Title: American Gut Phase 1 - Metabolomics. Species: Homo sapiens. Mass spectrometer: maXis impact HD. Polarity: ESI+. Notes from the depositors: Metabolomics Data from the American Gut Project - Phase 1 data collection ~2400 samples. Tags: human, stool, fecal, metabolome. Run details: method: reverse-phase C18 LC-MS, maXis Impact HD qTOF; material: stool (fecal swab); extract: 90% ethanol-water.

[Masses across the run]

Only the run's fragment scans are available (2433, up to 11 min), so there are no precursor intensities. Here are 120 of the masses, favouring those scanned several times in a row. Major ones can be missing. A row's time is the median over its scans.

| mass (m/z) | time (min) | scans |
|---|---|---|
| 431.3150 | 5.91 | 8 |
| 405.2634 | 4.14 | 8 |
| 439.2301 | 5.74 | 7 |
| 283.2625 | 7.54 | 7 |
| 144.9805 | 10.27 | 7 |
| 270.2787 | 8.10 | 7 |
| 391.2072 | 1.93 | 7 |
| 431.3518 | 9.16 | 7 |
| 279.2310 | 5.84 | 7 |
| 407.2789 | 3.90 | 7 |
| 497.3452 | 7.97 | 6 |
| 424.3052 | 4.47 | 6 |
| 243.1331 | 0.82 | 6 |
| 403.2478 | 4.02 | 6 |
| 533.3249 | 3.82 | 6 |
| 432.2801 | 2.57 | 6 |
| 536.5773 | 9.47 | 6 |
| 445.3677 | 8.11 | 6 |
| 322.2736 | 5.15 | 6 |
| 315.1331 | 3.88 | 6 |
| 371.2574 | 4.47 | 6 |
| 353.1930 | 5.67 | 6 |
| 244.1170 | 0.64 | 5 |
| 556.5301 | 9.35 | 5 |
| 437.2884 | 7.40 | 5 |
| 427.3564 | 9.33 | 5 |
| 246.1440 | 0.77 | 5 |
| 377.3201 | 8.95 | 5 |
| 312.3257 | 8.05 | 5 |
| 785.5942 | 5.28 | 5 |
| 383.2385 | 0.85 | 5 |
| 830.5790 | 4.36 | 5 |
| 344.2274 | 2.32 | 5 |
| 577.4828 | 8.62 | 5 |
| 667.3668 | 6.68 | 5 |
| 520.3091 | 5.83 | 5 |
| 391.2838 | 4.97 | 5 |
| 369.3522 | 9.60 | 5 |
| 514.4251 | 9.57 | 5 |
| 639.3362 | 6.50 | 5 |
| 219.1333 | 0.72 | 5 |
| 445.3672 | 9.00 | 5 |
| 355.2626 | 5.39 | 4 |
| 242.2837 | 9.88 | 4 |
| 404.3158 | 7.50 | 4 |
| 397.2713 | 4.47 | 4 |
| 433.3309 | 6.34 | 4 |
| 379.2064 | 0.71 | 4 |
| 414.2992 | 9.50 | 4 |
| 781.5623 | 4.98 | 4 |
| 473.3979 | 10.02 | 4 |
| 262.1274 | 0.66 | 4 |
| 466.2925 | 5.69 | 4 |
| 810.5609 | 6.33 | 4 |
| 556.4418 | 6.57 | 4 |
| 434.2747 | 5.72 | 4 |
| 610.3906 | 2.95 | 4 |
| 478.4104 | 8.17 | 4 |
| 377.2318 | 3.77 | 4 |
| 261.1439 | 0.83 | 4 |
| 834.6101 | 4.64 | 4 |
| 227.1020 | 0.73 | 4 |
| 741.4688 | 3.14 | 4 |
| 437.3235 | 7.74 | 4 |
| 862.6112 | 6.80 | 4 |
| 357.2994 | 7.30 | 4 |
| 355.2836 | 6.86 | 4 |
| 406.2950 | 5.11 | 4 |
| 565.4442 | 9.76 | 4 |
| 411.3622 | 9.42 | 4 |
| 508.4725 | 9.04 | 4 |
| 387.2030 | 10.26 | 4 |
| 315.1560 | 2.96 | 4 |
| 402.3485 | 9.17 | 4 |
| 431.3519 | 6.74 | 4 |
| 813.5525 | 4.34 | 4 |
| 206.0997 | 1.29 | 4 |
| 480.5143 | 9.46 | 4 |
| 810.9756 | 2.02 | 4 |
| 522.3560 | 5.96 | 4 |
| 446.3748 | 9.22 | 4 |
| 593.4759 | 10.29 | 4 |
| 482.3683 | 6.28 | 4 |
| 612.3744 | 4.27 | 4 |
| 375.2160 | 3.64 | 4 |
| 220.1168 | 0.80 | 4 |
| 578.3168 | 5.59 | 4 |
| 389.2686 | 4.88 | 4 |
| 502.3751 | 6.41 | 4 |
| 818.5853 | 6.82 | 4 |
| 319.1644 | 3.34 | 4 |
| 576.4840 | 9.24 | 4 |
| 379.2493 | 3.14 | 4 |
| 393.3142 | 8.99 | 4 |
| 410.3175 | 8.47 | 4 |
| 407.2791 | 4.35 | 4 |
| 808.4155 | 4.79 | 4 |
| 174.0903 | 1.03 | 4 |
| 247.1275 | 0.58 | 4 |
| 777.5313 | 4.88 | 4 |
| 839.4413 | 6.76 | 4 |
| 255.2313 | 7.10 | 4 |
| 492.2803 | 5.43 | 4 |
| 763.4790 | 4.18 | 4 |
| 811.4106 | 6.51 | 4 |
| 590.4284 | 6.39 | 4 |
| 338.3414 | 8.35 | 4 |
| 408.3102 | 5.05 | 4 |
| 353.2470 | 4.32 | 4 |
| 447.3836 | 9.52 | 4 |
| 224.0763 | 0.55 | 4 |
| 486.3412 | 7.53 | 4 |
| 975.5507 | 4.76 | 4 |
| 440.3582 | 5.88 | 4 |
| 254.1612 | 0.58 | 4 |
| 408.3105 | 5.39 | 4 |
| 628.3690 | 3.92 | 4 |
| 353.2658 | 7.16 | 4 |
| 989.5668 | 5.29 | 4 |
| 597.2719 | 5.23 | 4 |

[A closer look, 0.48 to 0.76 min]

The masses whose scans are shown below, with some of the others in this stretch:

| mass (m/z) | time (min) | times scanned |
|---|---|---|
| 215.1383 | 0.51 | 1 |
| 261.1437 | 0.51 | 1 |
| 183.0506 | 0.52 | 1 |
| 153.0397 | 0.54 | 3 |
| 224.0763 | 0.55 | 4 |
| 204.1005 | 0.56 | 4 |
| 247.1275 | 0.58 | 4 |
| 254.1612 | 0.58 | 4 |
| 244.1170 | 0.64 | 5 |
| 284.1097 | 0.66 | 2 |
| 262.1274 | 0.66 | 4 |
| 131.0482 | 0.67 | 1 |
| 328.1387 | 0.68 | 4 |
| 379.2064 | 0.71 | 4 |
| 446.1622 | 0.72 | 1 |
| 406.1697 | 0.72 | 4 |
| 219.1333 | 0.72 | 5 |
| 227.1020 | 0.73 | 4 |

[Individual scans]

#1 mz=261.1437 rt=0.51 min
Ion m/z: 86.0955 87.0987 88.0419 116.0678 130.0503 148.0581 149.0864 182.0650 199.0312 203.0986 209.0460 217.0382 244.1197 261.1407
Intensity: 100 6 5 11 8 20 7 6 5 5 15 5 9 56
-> Tentatively Leu-Glu, CC(C)CC(N)C(=O)NC(CCC(=O)O)C(=O)O or a related isomer (C11H20N2O5, [M+H]+). Class: Carboxylic acids and derivatives.
Peaks: 86.0955 C5H12N+; 261.1407 precursor

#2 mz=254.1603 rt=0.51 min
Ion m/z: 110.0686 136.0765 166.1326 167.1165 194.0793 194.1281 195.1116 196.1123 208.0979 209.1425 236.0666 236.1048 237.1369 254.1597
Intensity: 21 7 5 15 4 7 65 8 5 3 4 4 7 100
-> C11H20N5O2+; most likely C11H19N5O2 as [M+H]+. No structure assigned. Class: Carboxylic acids and derivatives. This scan alone may not settle the call.
Peaks: 166.1326 C9H16N3+ loss of C2H4N2O2; 167.1165 C9H15N2O+ loss of C2H5N3O; 194.1281 C10H16N3O+ loss of CH4N2O; 195.1116 C10H15N2O2+ loss of CH5N3; 254.1597 precursor
Structure candidates for C11H19N5O2 [M+H]+, most likely first: 0.41 Verpacamide A, NC(N)=NCCCC1NC(=O)C2CCCN2C1=O; 0.59 something else

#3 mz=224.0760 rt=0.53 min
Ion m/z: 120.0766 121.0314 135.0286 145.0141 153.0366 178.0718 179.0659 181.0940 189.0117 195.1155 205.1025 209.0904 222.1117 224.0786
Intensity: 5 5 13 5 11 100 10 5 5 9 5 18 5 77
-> No annotation.

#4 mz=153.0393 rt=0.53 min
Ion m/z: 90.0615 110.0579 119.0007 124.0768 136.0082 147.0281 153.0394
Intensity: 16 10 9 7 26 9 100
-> Composition C5H5N4O2+; not identified further. This scan alone may not settle the call.

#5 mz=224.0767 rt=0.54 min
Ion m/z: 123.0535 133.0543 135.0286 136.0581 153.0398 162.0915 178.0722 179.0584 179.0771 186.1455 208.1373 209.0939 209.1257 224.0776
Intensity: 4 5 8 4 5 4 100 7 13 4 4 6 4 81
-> C8H10N5O3+; most likely C8H9N5O3 as [M+H]+. No structure assigned.
Peaks: 135.0286 C5H3N4O+ loss of C3H7NO2; 153.0398 C5H5N4O2+ loss of C3H5NO; 178.0722 C7H8N5O+ loss of CH2O2; 224.0776 precursor
Structure candidates for C8H9N5O3 [M+H]+, most likely first: 0.15 N2-Carboxyethyl-guanine, O=C(O)CCNc1nc2nc[nH]c2c(=O)[nH]1; 0.03 2-[(6-oxo-1,7-dihydropurin-2-yl)amino]propanoic acid, CC(Nc1nc2nc[nH]c2c(=O)[nH]1)C(=O)O; 0.82 something else

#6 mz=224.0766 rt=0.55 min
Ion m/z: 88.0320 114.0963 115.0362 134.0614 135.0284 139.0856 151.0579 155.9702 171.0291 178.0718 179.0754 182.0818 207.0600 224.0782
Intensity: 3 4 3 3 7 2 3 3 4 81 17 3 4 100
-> Tentative formulas, best first: C8H18NO2S2+ 0.42.

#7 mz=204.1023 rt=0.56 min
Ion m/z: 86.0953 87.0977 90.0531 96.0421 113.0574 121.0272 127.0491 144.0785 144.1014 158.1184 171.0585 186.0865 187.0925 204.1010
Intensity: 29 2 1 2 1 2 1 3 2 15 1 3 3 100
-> Best ion formula, uncertain: C12H14NO2+. This scan alone may not settle the call.

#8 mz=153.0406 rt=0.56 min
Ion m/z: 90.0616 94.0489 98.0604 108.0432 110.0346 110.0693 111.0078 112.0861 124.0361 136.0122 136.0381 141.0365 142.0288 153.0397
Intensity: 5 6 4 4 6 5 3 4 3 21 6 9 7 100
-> C5H5N4O2+; most likely C5H4N4O2 as [M+H]+. No structure assigned.

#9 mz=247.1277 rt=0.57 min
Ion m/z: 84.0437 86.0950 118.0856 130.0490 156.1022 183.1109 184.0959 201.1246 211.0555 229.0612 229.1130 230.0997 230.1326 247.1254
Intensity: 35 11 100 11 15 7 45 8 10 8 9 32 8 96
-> Tentatively gamma-glutamylvaline, CC(C)C(NC(=O)CCC(N)C(=O)O)C(=O)O (C10H18N2O5, [M+H]+). Class: Carboxylic acids and derivatives.
Peaks: 84.0437 C4H6NO+; 86.0950 C5H12N+; 118.0856 C5H12NO2+; 130.0490 C5H8NO3+; 183.1109 C9H15N2O2+ loss of CH2O2 + H2O; 184.0959 C9H14NO3+ loss of CH5NO2; 230.0997 C10H16NO5+ loss of NH3; 247.1254 precursor
Structure candidates for C10H18N2O5 [M+H]+, most likely first: 0.68 gamma-glutamylvaline, CC(C)C(NC(=O)CCC(N)C(=O)O)C(=O)O; 0.08 2-amino-5-[[(1S)-1-carboxybutyl]amino]-5-oxopentanoic acid, CCCC(NC(=O)CCC(N)C(=O)O)C(=O)O; 0.24 something else

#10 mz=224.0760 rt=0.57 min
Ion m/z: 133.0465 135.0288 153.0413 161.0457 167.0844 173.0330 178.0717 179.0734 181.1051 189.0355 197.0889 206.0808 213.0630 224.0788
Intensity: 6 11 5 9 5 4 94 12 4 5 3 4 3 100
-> Unassigned.

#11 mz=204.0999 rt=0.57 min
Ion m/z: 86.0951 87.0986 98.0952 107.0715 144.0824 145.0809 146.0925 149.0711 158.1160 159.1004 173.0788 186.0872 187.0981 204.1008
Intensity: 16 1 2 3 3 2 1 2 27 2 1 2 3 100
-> Best ion formula, uncertain: C12H14NO2+. This scan alone may not settle the call.

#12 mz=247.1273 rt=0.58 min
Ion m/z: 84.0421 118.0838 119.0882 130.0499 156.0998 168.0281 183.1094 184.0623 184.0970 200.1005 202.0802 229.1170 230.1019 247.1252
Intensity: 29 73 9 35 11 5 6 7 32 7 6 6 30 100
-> Composition C10H19N2O5+; not identified further. This scan alone may not settle the call.

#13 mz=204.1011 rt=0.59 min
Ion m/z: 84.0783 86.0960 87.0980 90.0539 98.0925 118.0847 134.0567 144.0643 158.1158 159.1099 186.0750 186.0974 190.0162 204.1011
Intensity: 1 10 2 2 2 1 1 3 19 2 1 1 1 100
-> Best ion formula, uncertain: C12H14NO2+. This scan alone may not settle the call.

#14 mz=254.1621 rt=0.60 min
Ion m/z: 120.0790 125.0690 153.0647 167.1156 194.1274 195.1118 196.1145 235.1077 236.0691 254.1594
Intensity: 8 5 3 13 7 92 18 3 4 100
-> Tentatively Verpacamide A, NC(N)=NCCCC1NC(=O)C2CCCN2C1=O or a related isomer (C11H19N5O2, [M+H]+). Class: Carboxylic acids and derivatives.
Peaks: 120.0790 C8H10N+; 194.1274 C10H16N3O+ loss of CH4N2O; 195.1118 C10H15N2O2+ loss of CH5N3; 254.1594 precursor

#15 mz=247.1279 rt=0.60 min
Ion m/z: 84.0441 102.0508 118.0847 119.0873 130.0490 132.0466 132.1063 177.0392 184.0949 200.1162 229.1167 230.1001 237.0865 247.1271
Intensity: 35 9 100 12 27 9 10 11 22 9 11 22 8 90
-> C10H19N2O5+; most likely C10H18N2O5 as [M+H]+. No structure assigned. Class: Carboxylic acids and derivatives.
Peaks: 84.0441 C4H6NO+; 118.0847 C5H12NO2+; 130.0490 C5H8NO3+; 184.0949 C9H14NO3+ loss of CH5NO2; 229.1167 C10H17N2O4+ loss of H2O; 230.1001 C10H16NO5+ loss of NH3; 247.1271 precursor
Structure candidates for C10H18N2O5 [M+H]+, most likely first: 0.21 2-amino-5-[[(1S)-1-carboxybutyl]amino]-5-oxopentanoic acid, CCCC(NC(=O)CCC(N)C(=O)O)C(=O)O; 0.20 gamma-glutamylvaline, CC(C)C(NC(=O)CCC(N)C(=O)O)C(=O)O; 0.59 something else

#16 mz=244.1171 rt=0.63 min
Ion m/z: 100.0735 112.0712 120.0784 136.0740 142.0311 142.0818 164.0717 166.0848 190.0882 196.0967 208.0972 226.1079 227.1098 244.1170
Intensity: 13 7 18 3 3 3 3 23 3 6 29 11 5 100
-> Best ion formula, uncertain: C11H18NO5+. This scan alone may not settle the call.

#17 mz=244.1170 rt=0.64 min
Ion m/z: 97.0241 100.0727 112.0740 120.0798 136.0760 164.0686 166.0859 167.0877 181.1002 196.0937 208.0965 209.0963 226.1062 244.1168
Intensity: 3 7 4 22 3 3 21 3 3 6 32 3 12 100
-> Best ion formula, uncertain: C11H18NO5+.
Peaks: 112.0740 C6H10NO+; 120.0798 C8H10N+; 164.0686 C9H10NO2+; 166.0859 C9H12NO2+ loss of C2H6O3; 208.0965 C11H14NO3+ loss of 2 H2O; 226.1062 C11H16NO4+ loss of H2O; 244.1168 precursor

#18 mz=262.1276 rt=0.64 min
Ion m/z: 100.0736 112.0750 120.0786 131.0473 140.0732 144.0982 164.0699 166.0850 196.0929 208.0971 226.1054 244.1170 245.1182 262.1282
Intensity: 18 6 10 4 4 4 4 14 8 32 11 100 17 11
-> Best ion formula, uncertain: C11H20NO6+. This ion alone may not settle the call.
Peaks: 112.0750 C6H10NO+; 131.0473 C9H7O+; 166.0850 C9H12NO2+; 226.1054 C11H16NO4+ loss of 2 H2O; 244.1170 C11H18NO5+ loss of H2O; 262.1282 precursor

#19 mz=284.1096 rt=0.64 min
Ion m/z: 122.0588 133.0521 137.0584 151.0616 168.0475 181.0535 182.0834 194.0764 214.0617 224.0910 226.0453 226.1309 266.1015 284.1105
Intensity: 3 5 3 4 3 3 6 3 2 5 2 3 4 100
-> Composition C11H19NNaO6+; not identified further. This ion alone may not settle the call.

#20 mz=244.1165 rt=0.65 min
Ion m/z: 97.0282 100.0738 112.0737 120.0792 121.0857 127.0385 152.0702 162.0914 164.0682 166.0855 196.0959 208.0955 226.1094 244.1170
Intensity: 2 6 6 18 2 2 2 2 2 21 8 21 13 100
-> Best ion formula, uncertain: C11H18NO5+.
Peaks: 97.0282 C5H5O2+; 100.0738 C5H10NO+; 112.0737 C6H10NO+; 120.0792 C8H10N+; 121.0857 C5H13O3+; 127.0385 C6H7O3+; 152.0702 C8H10NO2+ loss of C3H8O3; 162.0914 C10H12NO+; 166.0855 C9H12NO2+ loss of C2H6O3; 196.0959 C10H14NO3+ loss of CH4O2; 208.0955 C11H14NO3+ loss of 2 H2O; 244.1170 precursor

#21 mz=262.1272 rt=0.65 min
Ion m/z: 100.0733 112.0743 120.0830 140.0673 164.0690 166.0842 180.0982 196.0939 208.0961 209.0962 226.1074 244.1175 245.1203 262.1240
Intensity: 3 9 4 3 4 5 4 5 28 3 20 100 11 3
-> C11H20NO6+; most likely C11H19NO6 as [M+H]+. No structure assigned. Class: Organooxygen compounds.
Peaks: 112.0743 C6H10NO+; 164.0690 C9H10NO2+; 166.0842 C9H12NO2+; 208.0961 C11H14NO3+ loss of 3 H2O; 226.1074 C11H16NO4+ loss of 2 H2O; 244.1175 C11H18NO5+ loss of H2O; 262.1240 precursor
Structure candidates for C11H19NO6 [M+H]+, most likely first: 0.12 O=C1CCCCN1CC1(O)OC(CO)C(O)C1O (in silico); 0.07 CC1CCC(=O)N1CC1(O)OCC(O)C(O)C1O; 0.05 O=C1CCCCN1CC1(O)OCC(O)C(O)C1O (in silico); 0.05 O=C1CCCCN1C1OC(CO)C(O)C(O)C1O; 0.71 something else

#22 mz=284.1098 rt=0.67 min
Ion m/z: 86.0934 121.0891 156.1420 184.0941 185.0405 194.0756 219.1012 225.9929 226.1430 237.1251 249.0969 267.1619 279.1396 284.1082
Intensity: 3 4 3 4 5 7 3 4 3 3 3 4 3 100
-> Appears at about the same time as scan 21, and together they fit one molecule, C11H19NO6, as [M+H]+ there and [M+Na]+ here. That would make the ion C11H19NNaO6+.

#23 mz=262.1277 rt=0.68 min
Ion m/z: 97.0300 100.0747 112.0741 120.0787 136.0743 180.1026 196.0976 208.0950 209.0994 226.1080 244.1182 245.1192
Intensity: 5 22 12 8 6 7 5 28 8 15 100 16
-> Best ion formula, uncertain: C11H20NO6+. This ion alone may not settle the call.

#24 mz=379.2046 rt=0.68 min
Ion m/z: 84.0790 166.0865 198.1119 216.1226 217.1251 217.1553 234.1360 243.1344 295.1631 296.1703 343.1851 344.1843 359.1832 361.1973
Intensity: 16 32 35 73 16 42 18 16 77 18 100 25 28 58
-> Small ions: 84.0790 C5H10N+.

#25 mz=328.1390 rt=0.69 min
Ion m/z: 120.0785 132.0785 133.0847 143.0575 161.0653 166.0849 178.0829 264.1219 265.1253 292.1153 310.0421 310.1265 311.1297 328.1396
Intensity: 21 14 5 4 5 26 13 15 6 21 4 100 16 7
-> C15H22NO7+; most likely C15H21NO7 as [M+H]+. No structure assigned. Class: Carboxylic acids and derivatives.
Peaks: 166.0849 C9H12NO2+; 264.1219 C14H18NO4+ loss of CH2O2 + H2O; 292.1153 C15H18NO5+ loss of 2 H2O; 310.1265 C15H20NO6+ loss of H2O; 328.1396 precursor

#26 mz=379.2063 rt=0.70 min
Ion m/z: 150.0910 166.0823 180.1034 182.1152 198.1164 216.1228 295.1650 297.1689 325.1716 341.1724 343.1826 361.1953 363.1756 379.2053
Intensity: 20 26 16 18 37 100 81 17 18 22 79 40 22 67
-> Losses from the precursor: H2O to 361.1953, 2 H2O to 343.1826, 3 H2O to 325.1716. Tentative formulas, best first: C16H31N2O8+ 0.68. Top candidate: [M+H]+ of C16H30N2O8. Under C16H31N2O8+: fragments: 363.1756 C15H27N2O8+, 361.1953 C16H29N2O7+, 343.1826 C16H27N2O6+, 325.1716 C16H25N2O5+, 295.1650 C15H23N2O4+, 216.1228 C10H18NO4+, 182.1152 C10H16NO2+, 150.0910 C9H12NO+.

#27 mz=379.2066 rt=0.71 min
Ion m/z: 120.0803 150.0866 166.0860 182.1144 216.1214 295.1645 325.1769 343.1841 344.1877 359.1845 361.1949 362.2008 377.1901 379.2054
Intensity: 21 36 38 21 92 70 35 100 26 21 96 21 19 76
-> Losses from the precursor: H2O to 361.1949, 2 H2O to 343.1841. Tentative formulas, best first: C16H31N2O8+ 0.65. Top candidate: [M+H]+ of C16H30N2O8. Under C16H31N2O8+: fragment formulas: 361.1949 C16H29N2O7+, 343.1841 C16H27N2O6+, 295.1645 C15H23N2O4+, 216.1214 C10H18NO4+, 166.0860 C9H12NO2+, 120.0803 C8H10N+.

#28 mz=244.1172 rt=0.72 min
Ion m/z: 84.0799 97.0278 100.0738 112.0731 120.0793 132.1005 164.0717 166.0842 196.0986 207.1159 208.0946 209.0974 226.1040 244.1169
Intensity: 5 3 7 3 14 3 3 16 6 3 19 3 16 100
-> Comes out with scan 21, and the two masses fit one molecule, C11H19NO6, as [M+H]+ there and [M+H-H2O]+ here. So this ion is probably C11H18NO5+.
Peaks: 84.0799 C5H10N+; 97.0278 C5H5O2+; 100.0738 C5H10NO+; 120.0793 C8H10N+; 132.1005 C6H14NO2+; 166.0842 C9H12NO2+ loss of C2H6O3; 208.0946 C11H14NO3+ loss of 2 H2O; 244.1169 precursor

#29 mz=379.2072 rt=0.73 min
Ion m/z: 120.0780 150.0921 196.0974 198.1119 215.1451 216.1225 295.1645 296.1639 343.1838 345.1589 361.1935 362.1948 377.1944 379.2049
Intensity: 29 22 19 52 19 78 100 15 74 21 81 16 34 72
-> Losses from the precursor: H2O to 361.1935, 2 H2O to 343.1838. Tentative formulas, best first: C16H31N2O8+ 0.58. Top candidate: [M+H]+ of C16H30N2O8. Under C16H31N2O8+: fragments: 361.1935 C16H29N2O7+, 343.1838 C16H27N2O6+, 295.1645 C15H23N2O4+, 216.1225 C10H18NO4+, 198.1119 C10H16NO3+.

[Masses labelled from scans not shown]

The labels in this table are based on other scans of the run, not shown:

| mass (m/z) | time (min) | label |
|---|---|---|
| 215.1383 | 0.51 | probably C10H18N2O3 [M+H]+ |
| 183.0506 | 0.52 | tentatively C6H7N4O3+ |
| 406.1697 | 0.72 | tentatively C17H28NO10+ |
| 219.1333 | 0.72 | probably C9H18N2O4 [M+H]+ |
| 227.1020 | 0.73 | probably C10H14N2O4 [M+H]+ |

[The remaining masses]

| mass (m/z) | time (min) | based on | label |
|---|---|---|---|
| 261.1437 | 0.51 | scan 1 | tentatively Leu-Glu or an isomer, C11H20N2O5 [M+H]+ |
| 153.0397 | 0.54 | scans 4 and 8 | probably C5H4N4O2 [M+H]+ |
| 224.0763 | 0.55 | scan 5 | probably C8H9N5O3 [M+H]+ |
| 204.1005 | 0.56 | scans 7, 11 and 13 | tentatively C12H14NO2+ |
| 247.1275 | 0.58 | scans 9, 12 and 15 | tentatively gamma-glutamylvaline, C10H18N2O5 [M+H]+ |
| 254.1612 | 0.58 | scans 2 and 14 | tentatively Verpacamide A or an isomer, C11H19N5O2 [M+H]+ |
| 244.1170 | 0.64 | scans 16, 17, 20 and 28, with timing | probably [M+H-H2O]+ of the molecule that gives 262.1274 (C11H19NO6) |
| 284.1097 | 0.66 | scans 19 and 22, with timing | probably [M+Na]+ of the molecule that gives 262.1274 (C11H19NO6) |
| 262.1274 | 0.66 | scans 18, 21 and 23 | probably C11H19NO6 [M+H]+ |
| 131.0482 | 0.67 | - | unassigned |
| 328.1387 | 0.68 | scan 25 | probably C15H21NO7 [M+H]+ |
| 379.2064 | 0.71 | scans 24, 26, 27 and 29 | unassigned |
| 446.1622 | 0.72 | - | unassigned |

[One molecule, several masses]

- At 0.66 min, 3 masses probably come from one molecule, C11H19NO6: 262.1274 [M+H]+, 284.1097 [M+Na]+ and 244.1170 [M+H-H2O]+.